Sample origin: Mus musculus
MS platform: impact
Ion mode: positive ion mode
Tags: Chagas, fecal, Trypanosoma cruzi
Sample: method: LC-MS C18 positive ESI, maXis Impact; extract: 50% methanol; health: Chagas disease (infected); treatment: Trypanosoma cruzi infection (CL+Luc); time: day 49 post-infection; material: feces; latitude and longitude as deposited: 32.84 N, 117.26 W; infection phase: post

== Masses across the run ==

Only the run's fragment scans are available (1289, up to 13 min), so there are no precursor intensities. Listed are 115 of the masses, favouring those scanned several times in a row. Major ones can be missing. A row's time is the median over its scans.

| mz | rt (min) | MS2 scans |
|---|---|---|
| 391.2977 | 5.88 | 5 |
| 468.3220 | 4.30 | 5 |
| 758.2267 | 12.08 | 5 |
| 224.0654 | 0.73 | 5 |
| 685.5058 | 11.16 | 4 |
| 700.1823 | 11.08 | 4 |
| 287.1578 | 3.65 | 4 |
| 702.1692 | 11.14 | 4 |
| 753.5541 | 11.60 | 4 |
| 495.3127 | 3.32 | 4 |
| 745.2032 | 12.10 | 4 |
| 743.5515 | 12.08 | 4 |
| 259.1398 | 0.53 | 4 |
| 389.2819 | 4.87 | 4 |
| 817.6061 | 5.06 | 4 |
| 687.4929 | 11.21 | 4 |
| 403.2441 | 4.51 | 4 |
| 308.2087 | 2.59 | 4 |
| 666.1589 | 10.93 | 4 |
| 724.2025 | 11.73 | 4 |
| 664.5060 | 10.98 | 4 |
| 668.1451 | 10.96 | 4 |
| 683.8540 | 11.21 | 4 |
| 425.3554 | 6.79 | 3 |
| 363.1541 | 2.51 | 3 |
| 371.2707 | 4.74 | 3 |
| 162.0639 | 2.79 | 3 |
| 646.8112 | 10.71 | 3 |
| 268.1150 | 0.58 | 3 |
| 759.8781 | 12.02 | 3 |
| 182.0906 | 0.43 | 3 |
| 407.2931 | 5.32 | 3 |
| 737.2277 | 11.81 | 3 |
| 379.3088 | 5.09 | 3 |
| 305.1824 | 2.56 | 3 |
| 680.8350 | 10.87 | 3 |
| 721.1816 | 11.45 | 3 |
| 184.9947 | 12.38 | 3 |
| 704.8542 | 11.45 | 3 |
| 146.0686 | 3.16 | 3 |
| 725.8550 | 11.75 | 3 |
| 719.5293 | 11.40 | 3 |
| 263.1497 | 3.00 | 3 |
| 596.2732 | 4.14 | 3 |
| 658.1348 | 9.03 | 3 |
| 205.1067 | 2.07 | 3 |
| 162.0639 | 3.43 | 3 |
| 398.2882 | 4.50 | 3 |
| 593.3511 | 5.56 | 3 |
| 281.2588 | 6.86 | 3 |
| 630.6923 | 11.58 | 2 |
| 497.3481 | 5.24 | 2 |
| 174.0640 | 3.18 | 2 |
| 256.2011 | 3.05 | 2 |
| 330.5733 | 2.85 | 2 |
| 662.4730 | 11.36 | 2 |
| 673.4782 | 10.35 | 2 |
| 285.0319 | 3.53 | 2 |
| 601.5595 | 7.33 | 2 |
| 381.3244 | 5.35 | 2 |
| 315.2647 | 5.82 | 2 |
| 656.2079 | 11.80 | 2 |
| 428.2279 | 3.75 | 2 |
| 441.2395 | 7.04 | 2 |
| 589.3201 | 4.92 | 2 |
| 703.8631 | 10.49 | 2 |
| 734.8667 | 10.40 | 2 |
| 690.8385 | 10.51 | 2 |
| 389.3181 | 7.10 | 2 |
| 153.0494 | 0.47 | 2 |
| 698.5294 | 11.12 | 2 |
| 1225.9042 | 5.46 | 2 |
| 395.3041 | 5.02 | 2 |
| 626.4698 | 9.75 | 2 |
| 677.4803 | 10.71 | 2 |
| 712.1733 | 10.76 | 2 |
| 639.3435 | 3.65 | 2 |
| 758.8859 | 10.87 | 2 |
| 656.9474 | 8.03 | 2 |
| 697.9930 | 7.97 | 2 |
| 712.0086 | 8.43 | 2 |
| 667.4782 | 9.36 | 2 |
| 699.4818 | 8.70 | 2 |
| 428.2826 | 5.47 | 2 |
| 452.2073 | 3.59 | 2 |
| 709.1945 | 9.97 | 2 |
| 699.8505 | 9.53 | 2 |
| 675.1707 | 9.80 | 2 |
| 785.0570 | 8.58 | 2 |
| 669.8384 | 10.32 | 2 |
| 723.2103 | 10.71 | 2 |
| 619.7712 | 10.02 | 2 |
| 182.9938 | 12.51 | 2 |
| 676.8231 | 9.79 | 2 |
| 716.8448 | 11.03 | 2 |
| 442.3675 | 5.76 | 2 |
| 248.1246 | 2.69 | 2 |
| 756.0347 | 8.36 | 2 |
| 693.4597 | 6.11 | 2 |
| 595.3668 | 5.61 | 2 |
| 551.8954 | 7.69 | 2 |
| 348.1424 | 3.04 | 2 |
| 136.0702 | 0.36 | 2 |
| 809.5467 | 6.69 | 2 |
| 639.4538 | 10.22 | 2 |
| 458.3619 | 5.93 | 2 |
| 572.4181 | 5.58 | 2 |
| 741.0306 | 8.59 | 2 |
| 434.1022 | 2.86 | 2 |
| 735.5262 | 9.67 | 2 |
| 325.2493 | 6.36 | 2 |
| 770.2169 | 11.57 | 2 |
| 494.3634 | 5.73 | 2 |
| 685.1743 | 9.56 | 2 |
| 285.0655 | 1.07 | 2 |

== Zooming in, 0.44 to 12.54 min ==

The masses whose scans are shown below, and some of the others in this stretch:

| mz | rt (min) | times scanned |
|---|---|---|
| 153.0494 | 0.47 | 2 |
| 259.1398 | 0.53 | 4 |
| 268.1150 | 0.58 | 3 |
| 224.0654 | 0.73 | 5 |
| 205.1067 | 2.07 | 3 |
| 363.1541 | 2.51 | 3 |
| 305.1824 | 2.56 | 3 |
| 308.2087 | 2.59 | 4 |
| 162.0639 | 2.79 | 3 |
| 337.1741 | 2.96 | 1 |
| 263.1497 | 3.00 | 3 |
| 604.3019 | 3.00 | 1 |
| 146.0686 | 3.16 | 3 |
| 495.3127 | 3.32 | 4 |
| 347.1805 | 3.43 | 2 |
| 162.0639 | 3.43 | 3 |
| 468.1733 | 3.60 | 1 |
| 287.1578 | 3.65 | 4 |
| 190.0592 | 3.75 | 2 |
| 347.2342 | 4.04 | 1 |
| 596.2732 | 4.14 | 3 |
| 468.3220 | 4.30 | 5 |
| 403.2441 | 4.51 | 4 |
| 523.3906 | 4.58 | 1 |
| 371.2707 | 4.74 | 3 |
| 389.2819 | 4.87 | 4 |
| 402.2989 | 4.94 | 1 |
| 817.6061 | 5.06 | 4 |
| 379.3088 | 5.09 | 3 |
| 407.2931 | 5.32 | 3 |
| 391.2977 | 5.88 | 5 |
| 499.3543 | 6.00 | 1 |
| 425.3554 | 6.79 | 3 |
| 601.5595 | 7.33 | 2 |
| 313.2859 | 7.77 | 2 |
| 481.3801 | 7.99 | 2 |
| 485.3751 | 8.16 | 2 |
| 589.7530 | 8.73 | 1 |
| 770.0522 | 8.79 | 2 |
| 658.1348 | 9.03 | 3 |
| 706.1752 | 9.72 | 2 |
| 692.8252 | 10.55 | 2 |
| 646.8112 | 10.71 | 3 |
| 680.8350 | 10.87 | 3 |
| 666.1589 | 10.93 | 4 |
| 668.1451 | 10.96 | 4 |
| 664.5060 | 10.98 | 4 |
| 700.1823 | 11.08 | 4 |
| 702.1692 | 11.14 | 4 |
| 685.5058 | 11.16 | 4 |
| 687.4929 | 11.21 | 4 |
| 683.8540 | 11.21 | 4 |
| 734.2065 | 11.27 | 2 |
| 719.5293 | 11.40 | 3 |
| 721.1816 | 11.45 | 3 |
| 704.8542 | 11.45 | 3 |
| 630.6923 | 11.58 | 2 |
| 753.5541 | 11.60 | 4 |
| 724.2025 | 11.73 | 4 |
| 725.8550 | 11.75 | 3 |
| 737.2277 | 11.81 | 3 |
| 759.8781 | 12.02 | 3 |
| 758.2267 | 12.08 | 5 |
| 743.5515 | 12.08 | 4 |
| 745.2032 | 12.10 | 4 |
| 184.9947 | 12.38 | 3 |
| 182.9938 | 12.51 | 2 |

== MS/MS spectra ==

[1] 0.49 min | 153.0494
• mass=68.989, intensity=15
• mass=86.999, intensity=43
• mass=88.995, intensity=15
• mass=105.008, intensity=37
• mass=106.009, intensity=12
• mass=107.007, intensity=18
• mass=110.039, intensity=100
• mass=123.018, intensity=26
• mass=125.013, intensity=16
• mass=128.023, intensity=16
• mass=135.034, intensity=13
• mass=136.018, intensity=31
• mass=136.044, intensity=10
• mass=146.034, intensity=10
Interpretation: Losses from the precursor: C2H6O to 107.007. No formula scored well. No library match.

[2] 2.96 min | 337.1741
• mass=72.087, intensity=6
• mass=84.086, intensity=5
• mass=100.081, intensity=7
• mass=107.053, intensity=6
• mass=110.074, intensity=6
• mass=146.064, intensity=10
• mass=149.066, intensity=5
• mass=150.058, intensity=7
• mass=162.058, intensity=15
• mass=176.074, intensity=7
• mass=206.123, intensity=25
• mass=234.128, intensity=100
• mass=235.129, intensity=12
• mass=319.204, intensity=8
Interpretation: The ion is C15H26N2NaO5+. This ion alone may not settle the call.

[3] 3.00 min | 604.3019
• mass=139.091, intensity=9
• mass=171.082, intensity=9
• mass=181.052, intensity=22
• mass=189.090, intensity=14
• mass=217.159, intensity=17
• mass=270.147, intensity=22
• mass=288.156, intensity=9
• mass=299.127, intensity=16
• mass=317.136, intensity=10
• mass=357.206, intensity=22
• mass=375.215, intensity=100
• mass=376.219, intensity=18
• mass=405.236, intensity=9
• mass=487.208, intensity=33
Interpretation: Tentative composition C29H42N5O9+. The call may need more than this one scan.
Structure candidates for C29H41N5O9 [M+H]+, most likely first:
  37% beta-casochemotide-1, CC(C)C(NC(=O)C1CCCN1C(=O)C(N)Cc1ccc(O)cc1)C(=O)NC(CCC(=O)O)C(=O)N1CCCC1C(=O)O
  63% other
Fragment ions:
  487.208 = C25H31N2O8+ (loss of C4H11N3O)
  405.236 = C17H33N4O7+ (loss of C12H9NO2)
  375.215 = C17H31N2O7+
  270.147 = C12H20N3O4+
  189.090 = C7H13N2O4+
  171.082 = C12H11O+

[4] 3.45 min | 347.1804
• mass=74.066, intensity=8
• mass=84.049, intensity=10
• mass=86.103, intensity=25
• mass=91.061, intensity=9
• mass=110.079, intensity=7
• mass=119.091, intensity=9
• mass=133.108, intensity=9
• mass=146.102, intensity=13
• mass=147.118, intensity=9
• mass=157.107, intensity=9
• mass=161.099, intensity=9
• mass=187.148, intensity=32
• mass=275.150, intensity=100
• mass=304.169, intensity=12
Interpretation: Low-mass fragments fit 147.118 C11H15+. Formula candidates: C19H27N2O2S+, score 0.08. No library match.

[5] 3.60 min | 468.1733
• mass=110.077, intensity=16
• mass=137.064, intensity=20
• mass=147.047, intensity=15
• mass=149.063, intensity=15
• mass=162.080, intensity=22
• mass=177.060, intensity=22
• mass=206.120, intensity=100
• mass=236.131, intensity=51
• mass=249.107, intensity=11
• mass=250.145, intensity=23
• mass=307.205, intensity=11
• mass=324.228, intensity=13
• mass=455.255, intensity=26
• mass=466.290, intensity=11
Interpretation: Formula candidates: C23H31KN3O3S+, score 0.70. Top candidate: [M+K]+ of C23H31N3O3S. If C23H31KN3O3S+: fragments: 250.145 C14H20NO3+, 177.060 C7H13O3S+, 137.064 C5H13O2S+. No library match.

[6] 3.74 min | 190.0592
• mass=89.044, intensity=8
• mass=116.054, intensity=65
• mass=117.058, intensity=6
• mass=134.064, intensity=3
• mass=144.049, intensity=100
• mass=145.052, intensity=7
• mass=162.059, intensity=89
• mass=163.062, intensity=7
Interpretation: Likely aluminium adduct ion: AlC10H11O2+.

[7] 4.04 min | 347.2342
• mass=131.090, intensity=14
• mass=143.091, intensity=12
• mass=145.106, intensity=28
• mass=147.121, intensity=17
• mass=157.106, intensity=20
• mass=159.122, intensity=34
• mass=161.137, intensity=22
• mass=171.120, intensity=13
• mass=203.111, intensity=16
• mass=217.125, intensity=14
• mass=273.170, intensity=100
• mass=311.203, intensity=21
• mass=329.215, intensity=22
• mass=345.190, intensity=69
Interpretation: Tentative composition C20H31N2O3+. The call may need more than this one scan. Much of the strong signal is not assigned to this ion.

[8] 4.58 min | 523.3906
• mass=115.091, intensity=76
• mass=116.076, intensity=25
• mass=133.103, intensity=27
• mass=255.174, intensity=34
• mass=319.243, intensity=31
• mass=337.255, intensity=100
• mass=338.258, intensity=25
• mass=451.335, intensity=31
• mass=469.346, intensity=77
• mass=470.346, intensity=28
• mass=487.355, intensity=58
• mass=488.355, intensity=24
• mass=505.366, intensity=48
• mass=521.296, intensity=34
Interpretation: Losses from the precursor: H2O + NH3 to 488.355. Low-mass fragments fit 133.103 C10H13+. No formula scored well. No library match.

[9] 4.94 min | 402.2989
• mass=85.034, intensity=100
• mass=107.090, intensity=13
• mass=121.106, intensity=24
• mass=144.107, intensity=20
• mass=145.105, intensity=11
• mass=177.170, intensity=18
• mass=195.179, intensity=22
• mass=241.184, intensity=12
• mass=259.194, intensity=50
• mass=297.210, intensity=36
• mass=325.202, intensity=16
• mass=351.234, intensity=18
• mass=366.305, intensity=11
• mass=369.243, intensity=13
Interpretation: No formula scored well. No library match.

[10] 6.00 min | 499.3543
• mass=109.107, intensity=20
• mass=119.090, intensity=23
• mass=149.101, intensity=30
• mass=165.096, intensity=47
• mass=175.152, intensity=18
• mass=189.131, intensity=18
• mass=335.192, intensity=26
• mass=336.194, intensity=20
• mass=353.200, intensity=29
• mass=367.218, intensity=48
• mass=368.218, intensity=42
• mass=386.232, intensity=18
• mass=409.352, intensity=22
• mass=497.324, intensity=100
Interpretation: No formula scored well. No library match.

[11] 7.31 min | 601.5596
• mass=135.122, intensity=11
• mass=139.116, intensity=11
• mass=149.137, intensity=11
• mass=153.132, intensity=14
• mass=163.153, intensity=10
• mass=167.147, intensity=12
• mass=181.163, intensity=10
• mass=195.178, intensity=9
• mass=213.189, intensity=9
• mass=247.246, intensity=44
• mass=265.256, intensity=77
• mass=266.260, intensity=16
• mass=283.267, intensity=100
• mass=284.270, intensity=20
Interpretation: Formula candidates: C40H73O3+, score 0.54. Top candidate: [M+H]+ of C40H72O3. If C40H73O3+: peaks explained: 283.267 C18H35O2+, 265.256 C18H33O+, 247.246 C18H31+. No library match.

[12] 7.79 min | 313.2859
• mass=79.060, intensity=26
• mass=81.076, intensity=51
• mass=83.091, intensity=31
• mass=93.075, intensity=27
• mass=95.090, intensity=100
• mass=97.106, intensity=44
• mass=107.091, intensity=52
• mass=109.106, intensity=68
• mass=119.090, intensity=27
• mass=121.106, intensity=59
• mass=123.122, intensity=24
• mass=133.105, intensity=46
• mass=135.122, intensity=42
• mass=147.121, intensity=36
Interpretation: Tentative composition C18H37N2O2+. Much of the strong signal is not assigned to this ion.

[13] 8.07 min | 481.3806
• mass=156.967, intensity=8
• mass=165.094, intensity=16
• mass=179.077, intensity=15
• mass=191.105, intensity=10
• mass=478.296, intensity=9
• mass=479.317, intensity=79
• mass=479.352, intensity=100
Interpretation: Likely siloxane background ion. A better scan would help confirm this.

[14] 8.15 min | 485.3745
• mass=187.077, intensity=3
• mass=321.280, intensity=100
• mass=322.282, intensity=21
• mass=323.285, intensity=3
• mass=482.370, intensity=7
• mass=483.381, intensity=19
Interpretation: Formula candidates: C28H54O4P+, score 0.67; C23H54N2O6P+, score 0.09. Top candidate: [M+H]+ of C28H53O4P. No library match.

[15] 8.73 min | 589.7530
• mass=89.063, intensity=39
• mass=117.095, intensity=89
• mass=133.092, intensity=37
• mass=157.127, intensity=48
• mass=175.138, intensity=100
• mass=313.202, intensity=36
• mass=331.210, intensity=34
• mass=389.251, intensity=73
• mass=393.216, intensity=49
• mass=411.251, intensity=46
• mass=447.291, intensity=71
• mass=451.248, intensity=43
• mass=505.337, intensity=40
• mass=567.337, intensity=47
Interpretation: No formula scored well. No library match.

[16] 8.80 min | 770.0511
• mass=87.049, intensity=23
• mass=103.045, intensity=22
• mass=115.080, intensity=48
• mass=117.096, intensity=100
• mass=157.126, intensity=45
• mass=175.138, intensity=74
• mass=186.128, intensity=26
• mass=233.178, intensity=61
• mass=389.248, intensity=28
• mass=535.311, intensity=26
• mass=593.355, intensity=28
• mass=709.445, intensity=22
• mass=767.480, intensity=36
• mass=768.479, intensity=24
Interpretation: No formula scored well. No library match.

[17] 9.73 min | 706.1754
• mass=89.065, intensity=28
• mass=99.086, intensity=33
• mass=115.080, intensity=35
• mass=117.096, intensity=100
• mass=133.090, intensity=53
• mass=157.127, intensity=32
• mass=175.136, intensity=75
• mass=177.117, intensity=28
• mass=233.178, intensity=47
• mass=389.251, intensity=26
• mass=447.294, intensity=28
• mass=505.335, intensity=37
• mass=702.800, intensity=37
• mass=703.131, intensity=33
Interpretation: Formula candidates: C33H38BrFNO10+, score 1.00. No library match.

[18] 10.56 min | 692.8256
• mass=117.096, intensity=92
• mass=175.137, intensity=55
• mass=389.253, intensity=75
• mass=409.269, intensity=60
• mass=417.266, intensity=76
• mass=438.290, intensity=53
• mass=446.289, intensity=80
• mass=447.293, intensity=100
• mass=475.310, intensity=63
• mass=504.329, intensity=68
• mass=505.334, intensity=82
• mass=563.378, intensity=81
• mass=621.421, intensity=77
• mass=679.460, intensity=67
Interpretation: Likely inorganic or metal-containing ion. A better scan would help confirm this.

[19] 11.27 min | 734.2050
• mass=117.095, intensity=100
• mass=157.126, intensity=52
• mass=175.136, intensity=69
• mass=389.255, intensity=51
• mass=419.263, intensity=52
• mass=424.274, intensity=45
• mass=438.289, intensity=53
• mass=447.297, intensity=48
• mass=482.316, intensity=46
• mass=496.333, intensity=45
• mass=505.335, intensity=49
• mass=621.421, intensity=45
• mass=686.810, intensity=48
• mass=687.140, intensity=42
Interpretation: Best formula C34H40BrF2N7O2 as [M+K]+; not identified further.

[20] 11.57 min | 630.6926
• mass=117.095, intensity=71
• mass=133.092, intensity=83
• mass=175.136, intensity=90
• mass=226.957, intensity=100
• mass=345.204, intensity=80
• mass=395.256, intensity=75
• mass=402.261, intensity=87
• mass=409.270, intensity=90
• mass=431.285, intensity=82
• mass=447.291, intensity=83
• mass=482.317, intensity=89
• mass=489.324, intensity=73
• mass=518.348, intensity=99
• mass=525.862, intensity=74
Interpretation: Likely inorganic or metal-containing ion. A better scan would help confirm this.

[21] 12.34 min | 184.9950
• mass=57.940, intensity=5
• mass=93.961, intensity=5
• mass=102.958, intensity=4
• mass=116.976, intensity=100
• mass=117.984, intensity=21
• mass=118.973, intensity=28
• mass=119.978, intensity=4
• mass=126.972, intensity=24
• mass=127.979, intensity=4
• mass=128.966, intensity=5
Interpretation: Likely inorganic or metal-containing ion.

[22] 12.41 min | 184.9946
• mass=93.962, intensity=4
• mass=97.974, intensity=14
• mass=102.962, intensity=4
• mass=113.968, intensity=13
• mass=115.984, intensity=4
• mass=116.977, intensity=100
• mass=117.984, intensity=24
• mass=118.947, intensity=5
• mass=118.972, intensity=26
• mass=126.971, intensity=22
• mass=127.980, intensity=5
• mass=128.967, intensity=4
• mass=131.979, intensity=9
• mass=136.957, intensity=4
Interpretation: Likely inorganic or metal-containing ion.

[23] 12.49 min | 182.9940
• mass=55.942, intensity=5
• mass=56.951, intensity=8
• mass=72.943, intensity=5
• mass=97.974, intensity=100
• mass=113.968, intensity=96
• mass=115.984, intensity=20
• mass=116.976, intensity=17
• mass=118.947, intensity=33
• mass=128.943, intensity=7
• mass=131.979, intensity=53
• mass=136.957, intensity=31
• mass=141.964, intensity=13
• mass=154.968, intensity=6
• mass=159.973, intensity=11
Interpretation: Likely inorganic or metal-containing ion.

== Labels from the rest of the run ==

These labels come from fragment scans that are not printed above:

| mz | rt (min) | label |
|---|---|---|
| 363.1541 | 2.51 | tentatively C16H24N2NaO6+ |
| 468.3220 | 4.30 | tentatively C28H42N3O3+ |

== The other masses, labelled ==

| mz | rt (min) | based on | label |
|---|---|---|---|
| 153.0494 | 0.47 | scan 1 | unknown |
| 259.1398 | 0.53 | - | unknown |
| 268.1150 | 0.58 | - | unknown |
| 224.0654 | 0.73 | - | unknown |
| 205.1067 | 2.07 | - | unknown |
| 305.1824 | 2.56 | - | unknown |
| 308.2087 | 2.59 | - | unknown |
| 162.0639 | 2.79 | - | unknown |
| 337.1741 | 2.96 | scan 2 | probably C15H26N2NaO5+ |
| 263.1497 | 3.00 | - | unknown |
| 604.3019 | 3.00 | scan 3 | tentatively C29H42N5O9+ |
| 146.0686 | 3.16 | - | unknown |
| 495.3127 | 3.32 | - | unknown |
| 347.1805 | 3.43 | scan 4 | unknown |
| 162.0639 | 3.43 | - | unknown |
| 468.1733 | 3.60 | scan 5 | unknown |
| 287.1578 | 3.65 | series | probably an ethoxylated polymer, one of a series with steps of C2H4O |
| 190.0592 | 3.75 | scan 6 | probably an aluminium adduct ion |
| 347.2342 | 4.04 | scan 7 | tentatively C20H31N2O3+ (the spectrum may be mixed) |
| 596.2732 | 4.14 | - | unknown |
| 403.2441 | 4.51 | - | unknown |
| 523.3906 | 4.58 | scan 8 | unknown |
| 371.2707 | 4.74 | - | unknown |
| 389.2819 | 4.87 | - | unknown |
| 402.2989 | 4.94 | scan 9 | unknown |
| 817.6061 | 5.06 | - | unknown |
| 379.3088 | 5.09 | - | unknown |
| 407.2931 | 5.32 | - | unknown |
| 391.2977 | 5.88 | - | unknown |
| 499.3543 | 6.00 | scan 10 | unknown |
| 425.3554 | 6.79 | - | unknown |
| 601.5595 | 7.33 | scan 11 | unknown |
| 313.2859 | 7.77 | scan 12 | tentatively C18H37N2O2+ (the spectrum may be mixed) |
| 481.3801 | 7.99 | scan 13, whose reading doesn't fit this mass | unknown |
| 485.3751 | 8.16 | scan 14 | unknown |
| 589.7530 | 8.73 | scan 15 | unknown |
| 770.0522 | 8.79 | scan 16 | unknown |
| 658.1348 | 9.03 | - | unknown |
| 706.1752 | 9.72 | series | probably an ethoxylated polymer, one of a series with steps of C2H4O |
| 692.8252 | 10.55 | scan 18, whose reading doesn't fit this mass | unknown |
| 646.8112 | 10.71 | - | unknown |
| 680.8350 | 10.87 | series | probably an ethoxylated polymer, one of a series with steps of C2H4O |
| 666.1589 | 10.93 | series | probably an ethoxylated polymer, one of a series with steps of C2H4O |
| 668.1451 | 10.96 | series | probably an ethoxylated polymer, one of a series with steps of C2H4O |
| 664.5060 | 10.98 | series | probably an ethoxylated polymer, one of a series with steps of C2H4O |
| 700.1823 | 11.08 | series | probably an ethoxylated polymer, one of a series with steps of C2H4O |
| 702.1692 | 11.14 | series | probably an ethoxylated polymer, one of a series with steps of C2H4O |
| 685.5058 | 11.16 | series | probably an ethoxylated polymer, one of a series with steps of C2H4O |
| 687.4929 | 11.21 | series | probably an ethoxylated polymer, one of a series with steps of C2H4O |
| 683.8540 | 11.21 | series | probably an ethoxylated polymer, one of a series with steps of C2H4O |
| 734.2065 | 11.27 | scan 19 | probably C34H40BrF2N7O2 [M+K]+ |
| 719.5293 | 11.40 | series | probably an ethoxylated polymer, one of a series with steps of C2H4O |
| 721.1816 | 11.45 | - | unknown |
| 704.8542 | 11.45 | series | probably an ethoxylated polymer, one of a series with steps of C2H4O |
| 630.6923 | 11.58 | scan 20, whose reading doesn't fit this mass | unknown |
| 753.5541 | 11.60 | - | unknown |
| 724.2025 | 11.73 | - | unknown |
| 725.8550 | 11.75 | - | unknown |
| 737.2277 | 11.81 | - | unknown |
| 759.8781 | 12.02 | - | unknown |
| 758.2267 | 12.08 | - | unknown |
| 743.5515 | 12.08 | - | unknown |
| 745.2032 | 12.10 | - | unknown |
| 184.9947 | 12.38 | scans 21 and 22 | probably an inorganic or metal-containing ion |
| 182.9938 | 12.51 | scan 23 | probably an inorganic or metal-containing ion |